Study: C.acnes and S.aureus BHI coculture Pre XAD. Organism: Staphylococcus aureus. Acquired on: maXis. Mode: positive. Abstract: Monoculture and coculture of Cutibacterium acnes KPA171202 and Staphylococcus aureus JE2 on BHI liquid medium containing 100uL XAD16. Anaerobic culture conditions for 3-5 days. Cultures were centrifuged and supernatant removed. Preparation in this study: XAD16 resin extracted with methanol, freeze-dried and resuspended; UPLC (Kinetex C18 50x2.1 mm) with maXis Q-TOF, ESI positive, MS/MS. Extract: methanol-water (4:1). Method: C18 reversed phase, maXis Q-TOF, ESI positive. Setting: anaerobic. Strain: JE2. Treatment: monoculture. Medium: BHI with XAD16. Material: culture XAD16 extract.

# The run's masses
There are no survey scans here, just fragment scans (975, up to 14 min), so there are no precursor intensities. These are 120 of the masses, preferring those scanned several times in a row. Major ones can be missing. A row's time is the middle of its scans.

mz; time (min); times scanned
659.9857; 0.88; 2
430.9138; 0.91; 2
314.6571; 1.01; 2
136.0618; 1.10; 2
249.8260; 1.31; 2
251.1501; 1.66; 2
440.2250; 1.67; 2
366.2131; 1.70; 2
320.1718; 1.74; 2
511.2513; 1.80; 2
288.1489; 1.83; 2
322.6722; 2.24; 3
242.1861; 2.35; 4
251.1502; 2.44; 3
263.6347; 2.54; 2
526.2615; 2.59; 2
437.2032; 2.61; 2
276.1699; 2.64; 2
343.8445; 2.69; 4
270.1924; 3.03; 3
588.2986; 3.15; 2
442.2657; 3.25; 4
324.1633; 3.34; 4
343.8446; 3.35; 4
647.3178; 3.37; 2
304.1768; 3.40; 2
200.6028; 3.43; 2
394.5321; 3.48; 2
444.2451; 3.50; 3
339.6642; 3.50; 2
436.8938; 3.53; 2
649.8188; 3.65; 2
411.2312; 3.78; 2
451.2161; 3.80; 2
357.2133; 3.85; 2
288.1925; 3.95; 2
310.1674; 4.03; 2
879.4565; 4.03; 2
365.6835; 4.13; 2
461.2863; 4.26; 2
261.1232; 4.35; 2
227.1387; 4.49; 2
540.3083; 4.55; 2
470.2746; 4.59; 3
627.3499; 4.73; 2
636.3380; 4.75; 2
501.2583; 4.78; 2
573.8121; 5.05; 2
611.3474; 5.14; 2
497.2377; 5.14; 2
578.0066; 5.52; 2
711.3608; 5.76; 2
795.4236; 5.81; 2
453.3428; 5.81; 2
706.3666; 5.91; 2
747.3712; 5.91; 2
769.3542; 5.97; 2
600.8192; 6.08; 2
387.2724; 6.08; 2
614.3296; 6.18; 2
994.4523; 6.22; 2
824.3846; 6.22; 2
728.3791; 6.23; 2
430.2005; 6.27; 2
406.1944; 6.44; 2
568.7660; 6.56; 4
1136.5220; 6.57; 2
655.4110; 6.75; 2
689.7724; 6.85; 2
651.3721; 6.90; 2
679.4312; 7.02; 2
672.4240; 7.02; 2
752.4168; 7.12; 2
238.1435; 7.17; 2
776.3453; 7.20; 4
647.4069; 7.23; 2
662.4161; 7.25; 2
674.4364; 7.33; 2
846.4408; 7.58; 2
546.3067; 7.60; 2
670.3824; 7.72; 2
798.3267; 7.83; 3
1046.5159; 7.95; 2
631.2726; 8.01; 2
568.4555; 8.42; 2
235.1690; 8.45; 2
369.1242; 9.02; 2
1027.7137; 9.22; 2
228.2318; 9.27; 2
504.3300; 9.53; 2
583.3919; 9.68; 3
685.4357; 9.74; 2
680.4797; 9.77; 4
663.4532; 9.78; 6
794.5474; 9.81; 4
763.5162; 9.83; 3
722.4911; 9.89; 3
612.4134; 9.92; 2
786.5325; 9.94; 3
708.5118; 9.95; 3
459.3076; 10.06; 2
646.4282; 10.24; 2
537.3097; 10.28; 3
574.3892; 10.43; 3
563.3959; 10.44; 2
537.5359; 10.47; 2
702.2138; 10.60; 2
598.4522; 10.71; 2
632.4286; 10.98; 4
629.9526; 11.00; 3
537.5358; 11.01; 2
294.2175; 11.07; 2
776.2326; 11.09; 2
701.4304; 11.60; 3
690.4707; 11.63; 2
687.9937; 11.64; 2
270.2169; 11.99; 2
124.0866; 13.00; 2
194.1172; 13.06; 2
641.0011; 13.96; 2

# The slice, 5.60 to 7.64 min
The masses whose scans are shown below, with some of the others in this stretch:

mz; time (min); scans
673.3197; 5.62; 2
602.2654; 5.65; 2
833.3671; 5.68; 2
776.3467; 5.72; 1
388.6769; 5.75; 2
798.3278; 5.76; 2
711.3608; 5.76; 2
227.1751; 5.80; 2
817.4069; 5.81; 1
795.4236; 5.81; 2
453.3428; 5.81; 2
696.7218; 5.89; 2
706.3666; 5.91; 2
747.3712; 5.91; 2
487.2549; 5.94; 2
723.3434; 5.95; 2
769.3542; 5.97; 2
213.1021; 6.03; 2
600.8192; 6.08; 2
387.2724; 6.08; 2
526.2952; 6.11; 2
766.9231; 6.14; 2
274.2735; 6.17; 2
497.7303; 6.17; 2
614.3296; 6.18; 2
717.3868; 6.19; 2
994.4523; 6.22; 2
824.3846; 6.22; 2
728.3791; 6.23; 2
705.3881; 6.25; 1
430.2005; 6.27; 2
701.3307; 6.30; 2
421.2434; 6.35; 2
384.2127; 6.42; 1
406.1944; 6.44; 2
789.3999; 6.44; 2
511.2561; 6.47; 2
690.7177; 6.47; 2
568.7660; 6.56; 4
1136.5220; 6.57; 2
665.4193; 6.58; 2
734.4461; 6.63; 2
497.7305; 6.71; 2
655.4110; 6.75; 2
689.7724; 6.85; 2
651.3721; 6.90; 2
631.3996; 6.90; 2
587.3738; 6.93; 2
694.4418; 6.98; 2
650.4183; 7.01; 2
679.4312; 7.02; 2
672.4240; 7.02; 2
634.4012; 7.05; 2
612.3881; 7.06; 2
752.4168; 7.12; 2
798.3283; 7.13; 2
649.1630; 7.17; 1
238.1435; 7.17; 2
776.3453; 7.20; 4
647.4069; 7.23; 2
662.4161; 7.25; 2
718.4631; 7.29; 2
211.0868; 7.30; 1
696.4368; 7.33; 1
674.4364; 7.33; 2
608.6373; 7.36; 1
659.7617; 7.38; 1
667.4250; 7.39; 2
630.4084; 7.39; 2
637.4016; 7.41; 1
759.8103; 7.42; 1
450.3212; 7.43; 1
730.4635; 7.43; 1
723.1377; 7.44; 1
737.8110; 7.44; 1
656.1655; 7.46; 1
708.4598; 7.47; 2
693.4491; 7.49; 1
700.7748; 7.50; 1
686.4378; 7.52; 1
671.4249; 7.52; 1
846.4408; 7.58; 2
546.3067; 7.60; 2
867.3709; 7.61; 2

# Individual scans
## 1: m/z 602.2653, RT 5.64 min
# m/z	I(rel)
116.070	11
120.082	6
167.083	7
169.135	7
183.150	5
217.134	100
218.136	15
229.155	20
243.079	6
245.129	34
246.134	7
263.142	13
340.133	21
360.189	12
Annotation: C29H40N5O7S+; most likely C29H39N5O7S as [M+H]+. No structure assigned. Estimated probability 0.94.
Peaks: 116.070 C5H10NO2+; 183.150 C10H19N2O+; 217.134 C13H17N2O+; 229.155 C11H21N2O3+; 340.133 C15H22N3O4S+
Ranked candidates for C29H39N5O7S [M+H]+: CSCCC(NC(=O)C1CCC(=O)N1)C(=O)N1CCCC1C(=O)NC(Cc1ccccc1)C(=O)N1CCCC1C(=O)O (in silico) 0.22; something else 0.78

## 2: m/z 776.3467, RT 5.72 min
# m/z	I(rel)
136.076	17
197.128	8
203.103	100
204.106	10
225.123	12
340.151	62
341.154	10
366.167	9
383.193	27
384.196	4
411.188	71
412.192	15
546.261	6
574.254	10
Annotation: C35H50N7O13+; most likely C35H49N7O13 as [M+H]+. No structure assigned. Estimated probability 0.96.
Peaks: 136.076 C8H10NO+; 197.128 C10H17N2O2+; 225.123 C11H17N2O3+; 366.167 C18H20N7O2+; 383.193 C17H27N4O6+; 411.188 C20H29NO8+•; 546.261 C19H40N5O13+; 574.254 C32H36N3O7+
Ranked candidates for C35H49N7O13 [M+H]+: CC(C)CC(NC(=O)C1CCC(=O)N1)C(=O)NC(CC(=O)O)C(=O)NC(C)C(=O)NC(Cc1ccc(O)cc1)C(=O)N1CCCC1C(=O)NC(CO)C(=O)O (in silico) 0.10; something else 0.90

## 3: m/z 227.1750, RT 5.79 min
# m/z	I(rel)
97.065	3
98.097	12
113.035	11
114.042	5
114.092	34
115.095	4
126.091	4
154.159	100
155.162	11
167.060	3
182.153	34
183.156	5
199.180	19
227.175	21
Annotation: C12H23N2O2+; most likely C12H22N2O2 as [M+H]+. No structure assigned. Estimated probability 0.98.
Peaks: 98.097 C6H12N+; 113.035 C4H5N2O2+; 114.092 C6H12NO+; 126.091 C7H12NO+; 154.159 C10H20N+ loss of C2H3NO2; 182.153 C11H20NO+ loss of CH3NO; 199.180 C11H23N2O+ loss of CO; 227.175 precursor
Ranked candidates for C12H22N2O2 [M+H]+: Cyclo(L-leucyl-leucyl), CC(C)CC1NC(=O)C(CC(C)C)NC1=O 0.49; Cyclo-(Leu-Ile), CCC(C)C1N=C(O)C(CC(C)C)N=C1O 0.06; cyclo(L-isoleucyl-isoleucyl), CCC(C)C1NC(=O)C(C(C)CC)NC1=O 0.05; something else 0.40

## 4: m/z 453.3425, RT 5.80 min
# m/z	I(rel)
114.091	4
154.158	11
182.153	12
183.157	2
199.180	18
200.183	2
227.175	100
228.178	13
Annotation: Appears at about the same time as scan 3, and the two masses fit one molecule, C12H22N2O2, as [M+H]+ there and [2M+H]+ here. That would make the ion C24H45N4O4+.
Peaks: 154.158 C10H20N+; 182.153 C11H20NO+; 199.180 C11H23N2O+; 227.175 C12H23N2O2+

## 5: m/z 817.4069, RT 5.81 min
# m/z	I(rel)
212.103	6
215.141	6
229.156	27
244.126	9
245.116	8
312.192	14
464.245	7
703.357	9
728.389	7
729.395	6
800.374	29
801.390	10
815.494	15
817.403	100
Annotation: C36H58N8NaO12+; most likely C36H58N8O12 as [M+Na]+. No structure assigned. Another ion of the same compound would help confirm this. Estimated probability 0.71.
Peaks: 212.103 C9H14N3O3+; 215.141 C13H20NaO+; 229.156 C14H22NaO+; 244.126 C8H19N3NaO4+; 245.116 C13H15N3O2+•; 703.357 C27H52N8NaO12+; 817.403 precursor

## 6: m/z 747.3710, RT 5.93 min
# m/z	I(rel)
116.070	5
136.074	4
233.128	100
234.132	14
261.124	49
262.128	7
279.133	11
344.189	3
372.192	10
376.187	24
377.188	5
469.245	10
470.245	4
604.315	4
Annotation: C39H51N6O9+; most likely C39H50N6O9 as [M+H]+. No structure assigned. Estimated probability 0.96.
Peaks: 116.070 C5H10NO2+; 233.128 C13H17N2O2+; 261.124 C14H17N2O3+; 279.133 C14H19N2O4+; 372.192 C20H26N3O4+; 376.187 C21H28O6+•

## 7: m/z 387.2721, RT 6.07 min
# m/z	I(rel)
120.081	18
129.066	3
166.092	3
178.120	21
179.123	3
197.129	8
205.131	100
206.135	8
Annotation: Ion formula C20H36N4NaO2+; adduct and structure open. Estimated probability 0.98.
Peaks: 120.081 C8H10N+; 178.120 C9H17NNaO+; 197.129 C10H17N2O2+; 205.131 C10H18N2NaO+

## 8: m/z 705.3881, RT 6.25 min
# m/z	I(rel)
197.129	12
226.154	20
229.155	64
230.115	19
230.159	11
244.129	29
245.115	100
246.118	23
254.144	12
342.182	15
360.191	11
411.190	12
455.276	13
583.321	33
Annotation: Unassigned.

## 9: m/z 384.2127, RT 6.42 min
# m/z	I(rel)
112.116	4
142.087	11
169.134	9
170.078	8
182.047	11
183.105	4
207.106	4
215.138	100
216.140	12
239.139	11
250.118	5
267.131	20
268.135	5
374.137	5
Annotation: C18H30N3O6+; most likely C18H29N3O6 as [M+H]+. No structure assigned. Estimated probability 0.90.
Peaks: 142.087 C7H12NO2+; 169.134 C9H17N2O+; 170.078 C3H12N3O5+; 182.047 C11H6N2O+•; 215.138 C10H19N2O3+; 239.139 C12H19N2O3+; 250.118 C12H16N3O3+

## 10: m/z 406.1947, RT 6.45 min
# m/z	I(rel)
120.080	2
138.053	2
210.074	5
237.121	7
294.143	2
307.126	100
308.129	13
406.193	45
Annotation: Elutes with scan 9, and together they fit one molecule, C18H29N3O6, as [M+H]+ there and [M+Na]+ here. So this ion is probably C18H29N3NaO6+.
Peaks: 210.074 C8H13NNaO4+; 237.121 C10H18N2NaO3+; 307.126 C13H20N2NaO5+ loss of C5H9NO; 406.193 precursor

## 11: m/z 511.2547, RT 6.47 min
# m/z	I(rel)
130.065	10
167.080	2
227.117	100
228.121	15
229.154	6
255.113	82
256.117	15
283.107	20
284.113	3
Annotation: C27H35N4O6+; most likely C27H34N4O6 as [M+H]+. No structure assigned. Estimated probability 0.96.
Peaks: 130.065 C9H8N+; 227.117 C14H15N2O+; 229.154 C11H21N2O3+; 255.113 C15H15N2O2+; 283.107 C16H15N2O3+

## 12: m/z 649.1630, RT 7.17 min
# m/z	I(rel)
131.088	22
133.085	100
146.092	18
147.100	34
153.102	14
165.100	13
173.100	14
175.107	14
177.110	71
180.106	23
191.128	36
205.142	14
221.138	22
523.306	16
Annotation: Level 4: C26H26F2N8O8S | [M+H]+.
Peaks: 131.088 C7H15S+; 146.092 C5H12N3O2+; 153.102 C8H13N2O+; 173.100 C9H17OS+; 175.107 C7H15N2O3+; 177.110 C9H18FS+; 221.138 C10H21O5+

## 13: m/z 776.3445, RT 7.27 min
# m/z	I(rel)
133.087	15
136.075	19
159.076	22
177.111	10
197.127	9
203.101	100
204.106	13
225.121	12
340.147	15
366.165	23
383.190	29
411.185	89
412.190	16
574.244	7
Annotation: C35H50N7O13+; most likely C35H49N7O13 as [M+H]+. No structure assigned. Estimated probability 0.93.
Peaks: 136.075 C8H10NO+; 159.076 C6H11N2O3+; 366.165 C17H24N3O6+
Ranked candidates for C35H49N7O13 [M+H]+: CC(C)CC(NC(=O)C1CCC(=O)N1)C(=O)NC(CC(=O)O)C(=O)NC(C)C(=O)NC(Cc1ccc(O)cc1)C(=O)N1CCCC1C(=O)NC(CO)C(=O)O (in silico) 0.10; something else 0.90

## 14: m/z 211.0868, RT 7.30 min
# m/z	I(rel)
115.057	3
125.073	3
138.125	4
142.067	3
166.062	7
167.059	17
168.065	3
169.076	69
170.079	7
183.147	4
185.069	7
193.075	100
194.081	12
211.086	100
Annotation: Level 2: 1-acetyl beta carboline | C13H10N2O | [M+H]+ | c12ccccc1c1ccnc(C(C)=O)c1[nH]2 Regioisomers cannot be ruled out by MS2.
Peaks: 169.076 C11H9N2+ loss of C2H2O; 193.075 C13H9N2+ loss of H2O; 211.086 precursor

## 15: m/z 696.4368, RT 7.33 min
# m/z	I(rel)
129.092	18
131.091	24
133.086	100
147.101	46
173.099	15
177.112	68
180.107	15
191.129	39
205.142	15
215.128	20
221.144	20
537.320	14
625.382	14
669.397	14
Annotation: Tentative composition C30H66NO16+. This scan alone may not settle the call.

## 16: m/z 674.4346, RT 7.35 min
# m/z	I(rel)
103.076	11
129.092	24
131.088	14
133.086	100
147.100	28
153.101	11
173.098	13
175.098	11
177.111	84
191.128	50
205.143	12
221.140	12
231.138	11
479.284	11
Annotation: Fragments with one fitting formula: 133.086 C6H13O3+, 103.076 C5H11O2+.

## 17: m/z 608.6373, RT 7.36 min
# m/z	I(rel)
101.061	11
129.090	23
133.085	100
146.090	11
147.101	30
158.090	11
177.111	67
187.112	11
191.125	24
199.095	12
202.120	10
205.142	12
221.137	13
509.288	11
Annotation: Fragments with one fitting formula: 147.101 C7H15O3+, 129.090 C7H13O2+.

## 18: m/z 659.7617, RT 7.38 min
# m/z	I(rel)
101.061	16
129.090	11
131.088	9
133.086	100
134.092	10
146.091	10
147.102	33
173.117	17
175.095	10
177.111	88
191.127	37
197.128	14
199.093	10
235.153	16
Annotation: Fragments with one fitting formula: 173.117 C9H17O3+, 133.086 C6H13O3+.

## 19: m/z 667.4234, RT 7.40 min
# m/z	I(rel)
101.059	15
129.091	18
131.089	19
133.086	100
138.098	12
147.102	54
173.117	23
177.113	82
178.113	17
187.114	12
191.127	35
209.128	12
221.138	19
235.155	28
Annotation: Fragments with one fitting formula: 173.117 C9H17O3+, 129.091 C7H13O2+.

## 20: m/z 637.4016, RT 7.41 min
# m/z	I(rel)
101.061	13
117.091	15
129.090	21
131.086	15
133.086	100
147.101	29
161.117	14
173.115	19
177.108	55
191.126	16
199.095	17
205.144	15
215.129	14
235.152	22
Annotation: Fragments with one fitting formula: 161.117 C8H17O3+, 147.101 C7H15O3+, 133.086 C6H13O3+, 131.086 C10H11+, 117.091 C6H13O2+.

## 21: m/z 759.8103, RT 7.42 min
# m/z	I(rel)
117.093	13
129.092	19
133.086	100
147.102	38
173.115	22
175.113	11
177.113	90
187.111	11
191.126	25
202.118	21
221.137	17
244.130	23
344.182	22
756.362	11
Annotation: Fragments with one fitting formula: 147.102 C7H15O3+, 133.086 C6H13O3+.

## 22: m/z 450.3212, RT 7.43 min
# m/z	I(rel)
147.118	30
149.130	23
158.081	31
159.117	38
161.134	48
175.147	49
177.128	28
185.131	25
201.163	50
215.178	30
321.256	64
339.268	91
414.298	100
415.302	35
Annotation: Ion formula C26H44NO5+; adduct and structure open.

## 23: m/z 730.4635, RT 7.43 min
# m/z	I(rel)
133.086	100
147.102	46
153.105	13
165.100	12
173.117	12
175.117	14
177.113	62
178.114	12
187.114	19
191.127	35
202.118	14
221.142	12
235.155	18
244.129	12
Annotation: Fragments with one fitting formula: 173.117 C9H17O3+.

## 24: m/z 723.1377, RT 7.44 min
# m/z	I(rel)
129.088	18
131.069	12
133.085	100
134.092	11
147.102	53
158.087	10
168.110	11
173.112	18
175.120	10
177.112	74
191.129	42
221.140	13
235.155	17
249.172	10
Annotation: Fragments with one fitting formula: 133.085 C6H13O3+.

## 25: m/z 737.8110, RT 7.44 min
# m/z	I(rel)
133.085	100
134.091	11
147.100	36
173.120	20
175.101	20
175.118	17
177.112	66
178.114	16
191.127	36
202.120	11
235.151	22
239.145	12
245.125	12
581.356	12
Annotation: Fragments with one fitting formula: 133.085 C6H13O3+.

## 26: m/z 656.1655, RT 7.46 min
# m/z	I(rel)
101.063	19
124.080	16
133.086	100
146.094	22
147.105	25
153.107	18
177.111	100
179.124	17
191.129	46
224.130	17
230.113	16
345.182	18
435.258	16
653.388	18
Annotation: Fragments with one fitting formula: 133.086 C6H13O3+.

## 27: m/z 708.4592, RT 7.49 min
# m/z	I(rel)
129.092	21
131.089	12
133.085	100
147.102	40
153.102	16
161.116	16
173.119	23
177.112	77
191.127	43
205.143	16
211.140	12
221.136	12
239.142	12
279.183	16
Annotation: Fragments with one fitting formula: 153.102 C8H13N2O+, 133.085 C6H13O3+.

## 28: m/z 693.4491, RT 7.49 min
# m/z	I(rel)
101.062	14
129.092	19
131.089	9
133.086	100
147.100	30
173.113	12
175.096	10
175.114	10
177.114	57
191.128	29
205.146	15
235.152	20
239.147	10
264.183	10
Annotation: Unassigned.

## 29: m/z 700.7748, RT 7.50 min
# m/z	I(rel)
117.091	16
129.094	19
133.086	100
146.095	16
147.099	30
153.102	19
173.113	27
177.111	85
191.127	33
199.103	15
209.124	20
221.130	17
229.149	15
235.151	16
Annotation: Fragments with one fitting formula: 153.102 C8H13N2O+, 117.091 C6H13O2+.

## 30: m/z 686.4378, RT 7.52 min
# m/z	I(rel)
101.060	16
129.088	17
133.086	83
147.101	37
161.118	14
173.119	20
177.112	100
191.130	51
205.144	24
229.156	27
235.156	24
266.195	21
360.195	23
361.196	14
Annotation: Fragments with one fitting formula: 147.101 C7H15O3+.

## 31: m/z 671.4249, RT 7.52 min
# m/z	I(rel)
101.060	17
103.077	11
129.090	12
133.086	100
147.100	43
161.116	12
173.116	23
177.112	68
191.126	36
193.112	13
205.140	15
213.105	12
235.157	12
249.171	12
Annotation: Fragments with one fitting formula: 133.086 C6H13O3+, 129.090 C7H13O2+, 101.060 C5H9O2+.

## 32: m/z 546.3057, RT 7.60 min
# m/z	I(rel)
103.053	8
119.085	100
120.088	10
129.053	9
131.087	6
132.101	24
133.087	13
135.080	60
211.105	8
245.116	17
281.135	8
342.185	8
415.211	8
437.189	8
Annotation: Tentative composition C30H44NO8+. This scan alone may not settle the call. Estimated probability 0.79.
Peaks: 119.085 C9H11+; 135.080 C9H11O+; 245.116 C15H17O3+; 415.211 C24H31O6+

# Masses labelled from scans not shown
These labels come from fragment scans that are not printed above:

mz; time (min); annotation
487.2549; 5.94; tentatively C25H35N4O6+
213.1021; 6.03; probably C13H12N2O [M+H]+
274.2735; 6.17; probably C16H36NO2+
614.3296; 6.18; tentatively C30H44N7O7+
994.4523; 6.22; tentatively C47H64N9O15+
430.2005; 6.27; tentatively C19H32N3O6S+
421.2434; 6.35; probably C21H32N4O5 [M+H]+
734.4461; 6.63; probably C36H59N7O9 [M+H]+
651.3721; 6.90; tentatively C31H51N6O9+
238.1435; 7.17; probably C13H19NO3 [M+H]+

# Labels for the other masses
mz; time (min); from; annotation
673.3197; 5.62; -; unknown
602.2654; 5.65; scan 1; probably C29H39N5O7S [M+H]+
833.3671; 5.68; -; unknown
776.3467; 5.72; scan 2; probably C35H49N7O13 [M+H]+
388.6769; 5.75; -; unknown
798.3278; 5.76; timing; probably [M+Na]+ of the molecule that gives 776.3467 (C35H49N7O13)
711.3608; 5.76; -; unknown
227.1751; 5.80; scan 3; probably C12H22N2O2 [M+H]+
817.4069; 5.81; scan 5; probably C36H58N8O12 [M+Na]+
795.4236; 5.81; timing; probably [M+H]+ of the molecule that gives 817.4069 (C36H58N8O12)
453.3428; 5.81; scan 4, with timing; probably [2M+H]+ of the molecule that gives 227.1751 (C12H22N2O2)
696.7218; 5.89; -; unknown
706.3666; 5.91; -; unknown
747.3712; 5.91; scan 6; probably C39H50N6O9 [M+H]+
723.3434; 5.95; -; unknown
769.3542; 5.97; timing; probably [M+Na]+ of the molecule that gives 747.3712 (C39H50N6O9)
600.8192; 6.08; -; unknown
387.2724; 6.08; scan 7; C20H36N4NaO2+
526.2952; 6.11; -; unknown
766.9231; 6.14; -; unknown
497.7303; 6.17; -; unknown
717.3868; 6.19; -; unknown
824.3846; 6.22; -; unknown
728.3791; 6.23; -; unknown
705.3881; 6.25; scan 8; unknown
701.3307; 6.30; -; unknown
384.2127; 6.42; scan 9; probably C18H29N3O6 [M+H]+
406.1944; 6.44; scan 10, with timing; probably [M+Na]+ of the molecule that gives 384.2127 (C18H29N3O6)
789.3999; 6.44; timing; probably [2M+Na]+ of the molecule that gives 384.2127 (C18H29N3O6)
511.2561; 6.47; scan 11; probably C27H34N4O6 [M+H]+
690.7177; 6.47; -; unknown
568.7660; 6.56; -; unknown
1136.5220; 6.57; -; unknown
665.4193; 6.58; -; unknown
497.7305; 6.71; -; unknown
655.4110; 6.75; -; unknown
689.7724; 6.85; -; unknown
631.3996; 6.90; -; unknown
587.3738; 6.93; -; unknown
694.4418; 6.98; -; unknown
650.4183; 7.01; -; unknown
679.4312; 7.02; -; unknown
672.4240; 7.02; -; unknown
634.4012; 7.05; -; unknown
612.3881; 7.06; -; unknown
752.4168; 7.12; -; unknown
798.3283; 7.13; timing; probably [M+Na]+ of the molecule that gives 776.3453 (C35H49N7O13)
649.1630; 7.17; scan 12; probably C26H26F2N8O8S [M+H]+
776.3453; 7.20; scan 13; probably C35H49N7O13 [M+H]+
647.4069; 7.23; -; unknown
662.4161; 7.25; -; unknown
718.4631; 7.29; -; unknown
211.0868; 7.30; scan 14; putatively 1-acetyl beta carboline, C13H10N2O [M+H]+
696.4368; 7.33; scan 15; tentatively C30H66NO16+
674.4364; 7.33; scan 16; unknown
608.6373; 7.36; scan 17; unknown
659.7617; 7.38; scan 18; unknown
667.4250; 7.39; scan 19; unknown
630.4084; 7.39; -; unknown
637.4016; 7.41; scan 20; unknown
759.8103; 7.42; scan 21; unknown
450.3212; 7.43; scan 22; probably C26H44NO5+
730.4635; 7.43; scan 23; unknown
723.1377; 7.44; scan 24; unknown
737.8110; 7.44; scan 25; unknown
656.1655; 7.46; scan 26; unknown
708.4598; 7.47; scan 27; unknown
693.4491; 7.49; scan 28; unknown
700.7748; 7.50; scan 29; unknown
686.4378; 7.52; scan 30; unknown
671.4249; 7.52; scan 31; unknown
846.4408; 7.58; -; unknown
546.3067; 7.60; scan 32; tentatively C30H44NO8+
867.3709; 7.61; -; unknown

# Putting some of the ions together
- At 5.72 min, 2 masses probably come from one molecule, C35H49N7O13: 776.3467 [M+H]+ and 798.3278 [M+Na]+.
- At 5.80 min, 2 masses probably come from one molecule, C12H22N2O2: 227.1751 [M+H]+ and 453.3428 [2M+H]+.
- At 5.81 min, 2 masses probably come from one molecule, C36H58N8O12: 817.4069 [M+Na]+ and 795.4236 [M+H]+.
- At 5.91 min, 2 masses probably come from one molecule, C39H50N6O9: 747.3712 [M+H]+ and 769.3542 [M+Na]+.
- At 6.42 min, 3 masses probably come from one molecule, C18H29N3O6: 384.2127 [M+H]+, 406.1944 [M+Na]+ and 789.3999 [2M+Na]+.
- At 7.20 min, 2 masses probably come from one molecule, C35H49N7O13: 776.3453 [M+H]+ and 798.3283 [M+Na]+.